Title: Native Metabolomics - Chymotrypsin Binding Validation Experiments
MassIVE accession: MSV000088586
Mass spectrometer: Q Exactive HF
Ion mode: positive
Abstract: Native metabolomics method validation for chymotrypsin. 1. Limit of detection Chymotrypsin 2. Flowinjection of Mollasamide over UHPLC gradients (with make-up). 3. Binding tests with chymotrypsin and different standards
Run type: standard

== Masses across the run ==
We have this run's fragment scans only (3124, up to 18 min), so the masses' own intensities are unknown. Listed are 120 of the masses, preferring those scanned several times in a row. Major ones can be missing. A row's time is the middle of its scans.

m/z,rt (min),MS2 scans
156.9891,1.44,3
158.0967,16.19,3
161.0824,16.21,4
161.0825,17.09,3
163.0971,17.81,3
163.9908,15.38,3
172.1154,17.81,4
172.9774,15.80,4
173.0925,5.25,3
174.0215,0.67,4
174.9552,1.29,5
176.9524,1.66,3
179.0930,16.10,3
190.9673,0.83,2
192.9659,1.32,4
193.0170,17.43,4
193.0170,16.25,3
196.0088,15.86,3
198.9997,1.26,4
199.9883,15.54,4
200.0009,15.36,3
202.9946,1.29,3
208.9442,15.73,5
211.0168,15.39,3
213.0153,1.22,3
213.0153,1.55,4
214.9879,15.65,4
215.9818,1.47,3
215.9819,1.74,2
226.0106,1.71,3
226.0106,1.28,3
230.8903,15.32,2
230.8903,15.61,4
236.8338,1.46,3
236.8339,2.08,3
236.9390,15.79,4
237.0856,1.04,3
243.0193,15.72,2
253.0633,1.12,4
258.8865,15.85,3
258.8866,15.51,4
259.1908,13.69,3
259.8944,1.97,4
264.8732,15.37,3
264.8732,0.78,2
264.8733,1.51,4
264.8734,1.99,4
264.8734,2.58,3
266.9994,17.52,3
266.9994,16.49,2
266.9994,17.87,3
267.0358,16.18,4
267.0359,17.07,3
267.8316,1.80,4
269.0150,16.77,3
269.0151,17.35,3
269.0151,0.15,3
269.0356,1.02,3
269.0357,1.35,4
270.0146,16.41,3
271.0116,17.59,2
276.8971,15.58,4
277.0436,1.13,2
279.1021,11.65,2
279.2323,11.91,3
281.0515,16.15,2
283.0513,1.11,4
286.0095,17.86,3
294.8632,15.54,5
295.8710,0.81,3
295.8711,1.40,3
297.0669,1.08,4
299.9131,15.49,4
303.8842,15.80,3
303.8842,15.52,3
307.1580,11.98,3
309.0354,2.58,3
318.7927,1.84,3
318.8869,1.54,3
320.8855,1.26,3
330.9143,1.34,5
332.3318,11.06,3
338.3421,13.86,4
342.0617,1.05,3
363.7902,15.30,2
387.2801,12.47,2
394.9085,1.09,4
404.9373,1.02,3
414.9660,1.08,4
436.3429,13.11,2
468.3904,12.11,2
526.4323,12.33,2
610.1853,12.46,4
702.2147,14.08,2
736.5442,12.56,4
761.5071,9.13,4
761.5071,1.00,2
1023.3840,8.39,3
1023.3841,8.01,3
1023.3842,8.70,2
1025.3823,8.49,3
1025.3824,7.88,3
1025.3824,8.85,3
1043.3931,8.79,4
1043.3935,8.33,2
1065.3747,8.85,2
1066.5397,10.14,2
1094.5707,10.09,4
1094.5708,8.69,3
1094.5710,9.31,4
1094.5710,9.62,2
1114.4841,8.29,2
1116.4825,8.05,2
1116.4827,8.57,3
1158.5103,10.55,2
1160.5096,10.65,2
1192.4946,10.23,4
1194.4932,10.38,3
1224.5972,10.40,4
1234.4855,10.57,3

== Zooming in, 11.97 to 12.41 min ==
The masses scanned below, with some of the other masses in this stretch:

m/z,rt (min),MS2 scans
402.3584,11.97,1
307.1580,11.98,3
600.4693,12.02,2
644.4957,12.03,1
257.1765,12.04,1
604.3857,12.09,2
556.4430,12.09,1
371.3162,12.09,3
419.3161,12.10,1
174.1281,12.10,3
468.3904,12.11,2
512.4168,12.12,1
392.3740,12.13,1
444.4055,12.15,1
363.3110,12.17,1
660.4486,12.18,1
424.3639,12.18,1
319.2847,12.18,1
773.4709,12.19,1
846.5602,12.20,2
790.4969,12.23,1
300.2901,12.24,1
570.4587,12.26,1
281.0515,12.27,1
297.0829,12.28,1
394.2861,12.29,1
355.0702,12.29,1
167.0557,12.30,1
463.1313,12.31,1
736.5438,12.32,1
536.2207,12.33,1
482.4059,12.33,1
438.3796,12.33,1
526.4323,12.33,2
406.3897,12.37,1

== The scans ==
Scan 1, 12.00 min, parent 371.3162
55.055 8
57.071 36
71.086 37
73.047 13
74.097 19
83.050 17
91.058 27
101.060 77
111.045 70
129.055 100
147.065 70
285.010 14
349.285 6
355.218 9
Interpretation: Likely Di(2-ethylhexyl) adipate, CCCCC(CC)COC(=O)CCCCC(=O)OCC(CC)CCCC (C22H42O4, [M+H]+). (p = 0.87). Likely class: Fatty Acyls.
Structure candidates for C22H42O4 [M+H]+, most likely first:
  Di(2-ethylhexyl) adipate, CCCCC(CC)COC(=O)CCCCC(=O)OCC(CC)CCCC (87%)
  none of these (13%)
Annotated peaks:
  m/z 55.055 C4H7+
  m/z 57.071 C4H9+
  m/z 71.086 C5H11+
  m/z 83.050 C5H7O+
  m/z 101.060 C5H9O2+
  m/z 111.045 C6H7O2+
  m/z 129.055 C6H9O3+
  m/z 147.065 C6H11O4+

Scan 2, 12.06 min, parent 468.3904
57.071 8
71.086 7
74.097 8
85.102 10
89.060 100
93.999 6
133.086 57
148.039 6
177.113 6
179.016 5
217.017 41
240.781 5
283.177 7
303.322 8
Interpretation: [M+NH4]+ of C24H50O7; a weak lead is Hexaethylene glycol monododecyl ether, CCCCCCCCCCCCOCCOCCOCCOCCOCCOCCO or something close to it. (p = 0.56). Likely class: Organooxygen compounds.
Annotated peaks:
  m/z 57.071 C4H9+
  m/z 71.086 C5H11+
  m/z 85.102 C6H13+
  m/z 283.177 C12H27O7+

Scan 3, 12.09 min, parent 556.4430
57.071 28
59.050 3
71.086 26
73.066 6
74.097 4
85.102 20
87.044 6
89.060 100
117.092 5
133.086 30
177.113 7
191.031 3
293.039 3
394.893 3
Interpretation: [M+NH4]+ of C28H58O9; probably Octaethylene glycol monododecyl ether, CCCCCCCCCCCCOCCOCCOCCOCCOCCOCCOCCOCCO or a near isomer. (p = 0.74). Likely class: Organooxygen compounds.
Annotated peaks:
  m/z 57.071 C4H9+
  m/z 71.086 C5H11+
  m/z 73.066 C4H9O+
  m/z 85.102 C6H13+
  m/z 87.044 C4H7O2+
  m/z 89.060 C4H9O2+
  m/z 117.092 C6H13O2+
  m/z 133.086 C6H13O3+
  m/z 177.113 C8H17O4+

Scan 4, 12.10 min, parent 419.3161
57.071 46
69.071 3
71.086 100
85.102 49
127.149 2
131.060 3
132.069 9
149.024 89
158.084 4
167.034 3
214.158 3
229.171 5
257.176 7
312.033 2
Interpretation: Formula candidates: C26H43O4+, score 0.88. If right, neutral C26H42O4, [M+H]+. If C26H43O4+: fragments: 257.176 C14H25O4+, 149.024 C8H5O3+, 85.102 C6H13+, 71.086 C5H11+, 57.071 C4H9+. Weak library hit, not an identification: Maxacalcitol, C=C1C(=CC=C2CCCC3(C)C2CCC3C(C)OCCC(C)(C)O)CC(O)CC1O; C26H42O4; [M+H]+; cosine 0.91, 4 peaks.

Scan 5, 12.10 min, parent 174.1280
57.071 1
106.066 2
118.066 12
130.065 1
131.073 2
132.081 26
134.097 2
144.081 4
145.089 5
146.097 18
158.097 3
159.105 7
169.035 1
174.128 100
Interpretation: Likely 2,2,4-Trimethyl-1,2-dihydroquinoline, CC1=CC(C)(C)Nc2ccccc21 (C12H15N, [M+H]+). (p = 0.85). Likely class: Quinolines and derivatives.
Structure candidates for C12H15N [M+H]+, most likely first:
  2,2,4-Trimethyl-1,2-dihydroquinoline, CC1=CC(C)(C)Nc2ccccc21 (85%)
  none of these (15%)
Annotated peaks:
  m/z 57.071 C4H9+
  m/z 106.066 C7H8N+ (C5H8 lost)
  m/z 118.066 C8H8N+ (C4H8 lost)
  m/z 132.081 C9H10N+ (C3H6 lost)
  m/z 134.097 C9H12N+ (C3H4 lost)
  m/z 144.081 C10H10N+ (C2H6 lost)
  m/z 145.089 C10H11N+•
  m/z 146.097 C10H12N+ (C2H4 lost)
  m/z 158.097 C11H12N+ (CH4 lost)
  m/z 159.105 C11H13N+•
  m/z 174.128 C12H16N+ precursor

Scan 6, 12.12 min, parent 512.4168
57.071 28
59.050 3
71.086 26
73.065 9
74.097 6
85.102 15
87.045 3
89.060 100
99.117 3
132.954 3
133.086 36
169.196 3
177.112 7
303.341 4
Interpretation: [M+NH4]+ of C26H54O8; a weak lead is Dodecylheptaglycol, CCCCCCCCCCCCOCCOCCOCCOCCOCCOCCOCCO or something close to it. (p = 0.52). Likely class: Organooxygen compounds.
Annotated peaks:
  m/z 57.071 C4H9+
  m/z 71.086 C5H11+
  m/z 73.065 C4H9O+
  m/z 85.102 C6H13+
  m/z 89.060 C4H9O2+
  m/z 133.086 C6H13O3+

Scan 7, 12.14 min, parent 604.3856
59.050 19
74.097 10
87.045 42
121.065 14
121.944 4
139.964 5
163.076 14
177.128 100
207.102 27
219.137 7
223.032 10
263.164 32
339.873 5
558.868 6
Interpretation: [M+NH4]+ of C34H50O8; best candidate, uncertain: Cc1cc(CCC(=O)OCCOCCOCCOC(=O)CCc2cc(C)c(O)c(C(C)(C)C)c2)cc(C(C)(C)C)c1O. (p = 0.69). Likely class: Benzene and substituted derivatives.
Structure candidates for C34H50O8 [M+NH4]+, most likely first:
  Cc1cc(CCC(=O)OCCOCCOCCOC(=O)CCc2cc(C)c(O)c(C(C)(C)C)c2)cc(C(C)(C)C)c1O (69%)
  none of these (31%)
Annotated peaks:
  m/z 59.050 C3H7O+
  m/z 87.045 C4H7O2+
  m/z 121.065 C8H9O+
  m/z 163.076 C10H11O2+
  m/z 177.128 C12H17O+
  m/z 207.102 C12H15O3+

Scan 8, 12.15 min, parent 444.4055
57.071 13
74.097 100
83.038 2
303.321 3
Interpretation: Best ion formula, uncertain: C26H54NO4+. A better scan would help confirm this. (p = 0.76).
Annotated peaks:
  m/z 57.071 C4H9+
  m/z 74.097 C4H12N+

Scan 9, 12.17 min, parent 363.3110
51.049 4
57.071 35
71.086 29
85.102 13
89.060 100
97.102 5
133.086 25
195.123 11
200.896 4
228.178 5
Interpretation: [M+H]+ of C20H42O5; probably 3,6,9,12-Tetraoxatetracosan-1-ol, CCCCCCCCCCCCOCCOCCOCCOCCO or a near isomer. (p = 0.90). Likely class: Organooxygen compounds.
Annotated peaks:
  m/z 57.071 C4H9+
  m/z 71.086 C5H11+
  m/z 85.102 C6H13+
  m/z 97.102 C7H13+
  m/z 195.123 C8H19O5+

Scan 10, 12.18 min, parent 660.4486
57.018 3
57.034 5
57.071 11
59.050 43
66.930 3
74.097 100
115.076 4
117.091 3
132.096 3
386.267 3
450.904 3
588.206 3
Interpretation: Fragments with one fitting formula: 74.097 C4H12N+, 57.034 C3H5O+.

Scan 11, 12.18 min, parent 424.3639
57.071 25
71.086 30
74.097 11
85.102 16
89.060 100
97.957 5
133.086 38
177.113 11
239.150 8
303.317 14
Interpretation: [M+NH4]+ of C22H46O6; a weak lead is Laureth-5, CCCCCCCCCCCCOCCOCCOCCOCCOCCO or something close to it. (p = 0.67). Likely class: Organooxygen compounds.
Annotated peaks:
  m/z 57.071 C4H9+
  m/z 71.086 C5H11+
  m/z 85.102 C6H13+
  m/z 239.150 C10H23O6+

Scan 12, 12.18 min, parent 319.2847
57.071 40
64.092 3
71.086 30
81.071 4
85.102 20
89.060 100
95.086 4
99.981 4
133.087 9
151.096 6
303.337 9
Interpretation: Level 2: Triethylene Glycol Monododecyl Ether | C18H38O4 | [M+H]+ | CCCCCCCCCCCCOCCOCCOCCO Branching and double-bond position are not determined by this spectrum.
Annotated peaks:
  m/z 57.071 C4H9+
  m/z 71.086 C5H11+
  m/z 85.102 C6H13+
  m/z 151.096 C6H15O4+

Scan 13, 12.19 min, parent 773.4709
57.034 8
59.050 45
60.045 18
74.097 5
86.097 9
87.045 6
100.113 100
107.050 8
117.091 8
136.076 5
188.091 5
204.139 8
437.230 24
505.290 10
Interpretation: Best ion formula, uncertain: C41H65N4O10+. (p = 0.59).
Structure candidates for C41H64N4O10 [M+H]+, most likely first:
  Cymodepsipeptide, CC(C)=CCOc1ccc(CC2NC(=O)C(CC(C)C)OC(=O)C(C(C)C)OC(=O)C(CO)NC(=O)C(CC(C)C)NC(=O)C(CC(C)C)N(C)C2=O)cc1 (10%)
  none of these (90%)
Annotated peaks:
  m/z 57.034 C3H5O+
  m/z 59.050 C3H7O+
  m/z 60.045 C2H6NO+
  m/z 74.097 C4H12N+
  m/z 86.097 C5H12N+
  m/z 87.045 C4H7O2+
  m/z 100.113 C6H14N+
  m/z 107.050 C7H7O+
  m/z 117.091 C6H13O2+
  m/z 136.076 C8H10NO+
  m/z 204.139 C13H18NO+
  m/z 437.230 C22H33N2O7+
  m/z 505.290 C22H41N4O9+

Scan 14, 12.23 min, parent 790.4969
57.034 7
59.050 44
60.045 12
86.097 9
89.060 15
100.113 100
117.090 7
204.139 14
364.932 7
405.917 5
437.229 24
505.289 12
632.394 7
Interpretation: Fragments with one fitting formula: 100.113 C6H14N+, 89.060 C4H9O2+, 86.097 C5H12N+, 60.045 C2H6NO+, 57.034 C3H5O+. Often a marker: 89.060 (polyethylene glycol unit); isomers are possible.

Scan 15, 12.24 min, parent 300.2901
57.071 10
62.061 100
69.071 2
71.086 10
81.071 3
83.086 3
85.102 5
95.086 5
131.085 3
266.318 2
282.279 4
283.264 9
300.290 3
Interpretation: [M+H]+ of C18H37NO2; probably Palmitoylethanolamide, CCCCCCCCCCCCCCCC(=O)NCCO or a near isomer. (p = 0.88). Likely class: Organonitrogen compounds.
Annotated peaks:
  m/z 57.071 C4H9+
  m/z 62.061 C2H8NO+
  m/z 71.086 C5H11+
  m/z 85.102 C6H13+
  m/z 95.086 C7H11+
  m/z 283.264 C18H35O2+ (NH3 lost)
  m/z 300.290 C18H38NO2+ precursor

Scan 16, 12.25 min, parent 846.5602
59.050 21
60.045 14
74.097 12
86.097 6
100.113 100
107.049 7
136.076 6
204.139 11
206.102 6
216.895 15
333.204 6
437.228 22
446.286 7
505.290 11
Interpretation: Fragments with one fitting formula: 136.076 C8H10NO+, 107.049 C7H7O+, 100.113 C6H14N+, 86.097 C5H12N+, 74.097 C4H12N+.

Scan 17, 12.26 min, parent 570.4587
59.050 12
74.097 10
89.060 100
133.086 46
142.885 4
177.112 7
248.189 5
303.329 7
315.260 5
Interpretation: Best ion formula, uncertain: C29H64NO9+. (p = 0.83). Likely class: Organooxygen compounds.
Structure candidates for C29H60O9 [M+NH4]+, most likely first:
  CCCCCCCCCCCCCOCCOCCOCCOCCOCCOCCOCCOCCO (19%)
  none of these (81%)
Annotated peaks:
  m/z 59.050 C3H7O+
  m/z 89.060 C4H9O2+
  m/z 133.086 C6H13O3+
  m/z 177.112 C8H17O4+

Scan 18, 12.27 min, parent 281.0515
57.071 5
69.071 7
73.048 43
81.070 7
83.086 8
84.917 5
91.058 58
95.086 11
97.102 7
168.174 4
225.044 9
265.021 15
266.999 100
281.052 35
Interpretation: Likely siloxane background ion. (p = 0.95)

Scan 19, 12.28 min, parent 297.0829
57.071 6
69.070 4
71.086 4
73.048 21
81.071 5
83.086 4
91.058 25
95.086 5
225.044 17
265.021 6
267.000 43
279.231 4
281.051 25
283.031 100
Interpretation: Fragments with one fitting formula: 81.071 C6H9+, 57.071 C4H9+.

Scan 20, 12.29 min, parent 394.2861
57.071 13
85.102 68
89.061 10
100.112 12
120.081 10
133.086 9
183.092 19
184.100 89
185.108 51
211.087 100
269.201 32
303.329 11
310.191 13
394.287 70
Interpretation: Ion C25H36N3O+, likely [M+H]+ of C25H35N3O; structure open. (p = 0.95). Likely class: Benzene and substituted derivatives.
Annotated peaks:
  m/z 57.071 C4H9+
  m/z 85.102 C6H13+
  m/z 100.112 C6H14N+
  m/z 120.081 C8H10N+
  m/z 183.092 C12H11N2+
  m/z 184.100 C12H12N2+•
  m/z 185.108 C12H13N2+
  m/z 211.087 C13H11N2O+
  m/z 394.287 C25H36N3O+ precursor

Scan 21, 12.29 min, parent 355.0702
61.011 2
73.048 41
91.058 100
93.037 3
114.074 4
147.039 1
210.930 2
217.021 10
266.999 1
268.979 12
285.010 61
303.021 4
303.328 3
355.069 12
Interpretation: Likely siloxane background ion. (p = 0.95)

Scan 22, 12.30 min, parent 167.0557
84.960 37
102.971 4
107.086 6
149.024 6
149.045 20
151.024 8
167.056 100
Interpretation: Mass differences fit H2O to 149.045. Fragments with one fitting formula: 149.045 C5H9O5+.

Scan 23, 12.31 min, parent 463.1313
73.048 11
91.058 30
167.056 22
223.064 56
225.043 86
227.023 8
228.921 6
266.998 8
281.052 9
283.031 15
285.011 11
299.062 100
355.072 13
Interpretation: Likely siloxane background ion. (p = 0.92)

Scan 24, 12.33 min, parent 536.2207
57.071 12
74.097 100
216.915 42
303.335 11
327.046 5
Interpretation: Likely siloxane background ion. A better scan would help confirm this. (p = 0.93)

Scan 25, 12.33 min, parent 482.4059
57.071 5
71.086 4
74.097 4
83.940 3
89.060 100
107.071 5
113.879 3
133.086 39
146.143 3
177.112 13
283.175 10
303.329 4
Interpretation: Ion C25H56NO7+, likely [M+NH4]+ of C25H52O7; structure open. (p = 0.92). Likely class: Organooxygen compounds.
Structure candidates for C25H52O7 [M+NH4]+, most likely first:
  CCCCCCCCCCCCCOCCOCCOCCOCCOCCOCCO (21%)
  CCCCCCCCCCCC(C)OCCOCCOCCOCCOCCOCCO (in silico) (12%)
  CC(C)CCCCCCCCCCOCCOCCOCCOCCOCCOCCO (3%)
  none of these (64%)
Annotated peaks:
  m/z 57.071 C4H9+
  m/z 107.071 C4H11O3+

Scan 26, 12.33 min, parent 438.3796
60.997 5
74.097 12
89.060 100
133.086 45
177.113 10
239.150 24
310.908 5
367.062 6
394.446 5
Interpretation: Ion C23H52NO6+, likely [M+NH4]+ of C23H48O6; structure open. (p = 0.93). Likely class: Organooxygen compounds.
Structure candidates for C23H48O6 [M+NH4]+, most likely first:
  2-[2-[2-[2-(2-tridecoxyethoxy)ethoxy]ethoxy]ethoxy]ethanol, CCCCCCCCCCCCCOCCOCCOCCOCCOCCO (19%)
  CCCCCCCCCCCC(C)OCCOCCOCCOCCOCCO (in silico) (13%)
  none of these (68%)
Annotated peaks:
  m/z 239.150 C10H23O6+

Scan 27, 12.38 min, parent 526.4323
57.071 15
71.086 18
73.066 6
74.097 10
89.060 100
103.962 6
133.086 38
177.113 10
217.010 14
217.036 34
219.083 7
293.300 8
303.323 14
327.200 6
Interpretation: [M+NH4]+ of C27H56O8; a weak lead is CCCCCCCCCCCCCOCCOCCOCCOCCOCCOCCOCCO or something close to it. (p = 0.66). Likely class: Organooxygen compounds.
Annotated peaks:
  m/z 57.071 C4H9+
  m/z 71.086 C5H11+
  m/z 73.066 C4H9O+

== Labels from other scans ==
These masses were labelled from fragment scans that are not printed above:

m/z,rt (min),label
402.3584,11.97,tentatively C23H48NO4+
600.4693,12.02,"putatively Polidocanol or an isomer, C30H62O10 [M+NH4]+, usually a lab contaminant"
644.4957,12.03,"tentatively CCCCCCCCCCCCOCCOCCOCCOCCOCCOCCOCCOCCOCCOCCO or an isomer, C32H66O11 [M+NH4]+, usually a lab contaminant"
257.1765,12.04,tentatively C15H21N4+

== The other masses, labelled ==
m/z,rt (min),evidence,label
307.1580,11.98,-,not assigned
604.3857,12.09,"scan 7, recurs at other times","tentatively Cc1cc(CCC(=O)OCCOCCOCCOC(=O)CCc2cc(C)c(O)c(C(C)(C)C)c2)cc(C(C)(C)C)c1O, C34H50O8 [M+NH4]+, usually a lab contaminant (perhaps background, or a peak's tail)"
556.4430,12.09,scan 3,"likely Octaethylene glycol monododecyl ether or an isomer, C28H58O9 [M+NH4]+, usually a lab contaminant"
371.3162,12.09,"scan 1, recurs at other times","likely Di(2-ethylhexyl) adipate, C22H42O4 [M+H]+, usually a lab contaminant (perhaps background, or a peak's tail)"
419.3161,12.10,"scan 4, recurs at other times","not assigned (perhaps background, or a peak's tail)"
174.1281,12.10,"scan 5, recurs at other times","likely 2,2,4-Trimethyl-1,2-dihydroquinoline, C12H15N [M+H]+, usually a lab contaminant (perhaps background, or a peak's tail)"
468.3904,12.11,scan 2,"tentatively Hexaethylene glycol monododecyl ether or an isomer, C24H50O7 [M+NH4]+, usually a lab contaminant"
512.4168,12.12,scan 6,"tentatively Dodecylheptaglycol or an isomer, C26H54O8 [M+NH4]+, usually a lab contaminant"
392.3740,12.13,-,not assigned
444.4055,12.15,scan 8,tentatively C26H54NO4+
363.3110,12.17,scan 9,"likely 3,6,9,12-Tetraoxatetracosan-1-ol or an isomer, C20H42O5 [M+H]+, usually a lab contaminant"
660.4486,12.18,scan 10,not assigned
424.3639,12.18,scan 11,"tentatively Laureth-5 or an isomer, C22H46O6 [M+NH4]+, usually a lab contaminant"
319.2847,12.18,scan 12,"putatively Triethylene Glycol Monododecyl Ether or an isomer, C18H38O4 [M+H]+, usually a lab contaminant"
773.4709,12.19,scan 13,tentatively C41H65N4O10+
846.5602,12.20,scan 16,not assigned
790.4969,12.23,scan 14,not assigned
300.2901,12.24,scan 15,"likely Palmitoylethanolamide or an isomer, C18H37NO2 [M+H]+"
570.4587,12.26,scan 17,tentatively C29H64NO9+
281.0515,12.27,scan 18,probably a siloxane background ion
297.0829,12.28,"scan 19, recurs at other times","not assigned (perhaps background, or a peak's tail)"
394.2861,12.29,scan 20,probably C25H35N3O [M+H]+
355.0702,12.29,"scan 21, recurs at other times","probably a siloxane background ion (perhaps background, or a peak's tail)"
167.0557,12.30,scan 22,not assigned
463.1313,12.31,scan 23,probably a siloxane background ion
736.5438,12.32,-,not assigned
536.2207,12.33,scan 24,probably a siloxane background ion
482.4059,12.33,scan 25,probably C25H52O7 [M+NH4]+
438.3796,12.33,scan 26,probably C23H48O6 [M+NH4]+
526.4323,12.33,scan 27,"tentatively CCCCCCCCCCCCCOCCOCCOCCOCCOCCOCCOCCO or an isomer, C27H56O8 [M+NH4]+, usually a lab contaminant"
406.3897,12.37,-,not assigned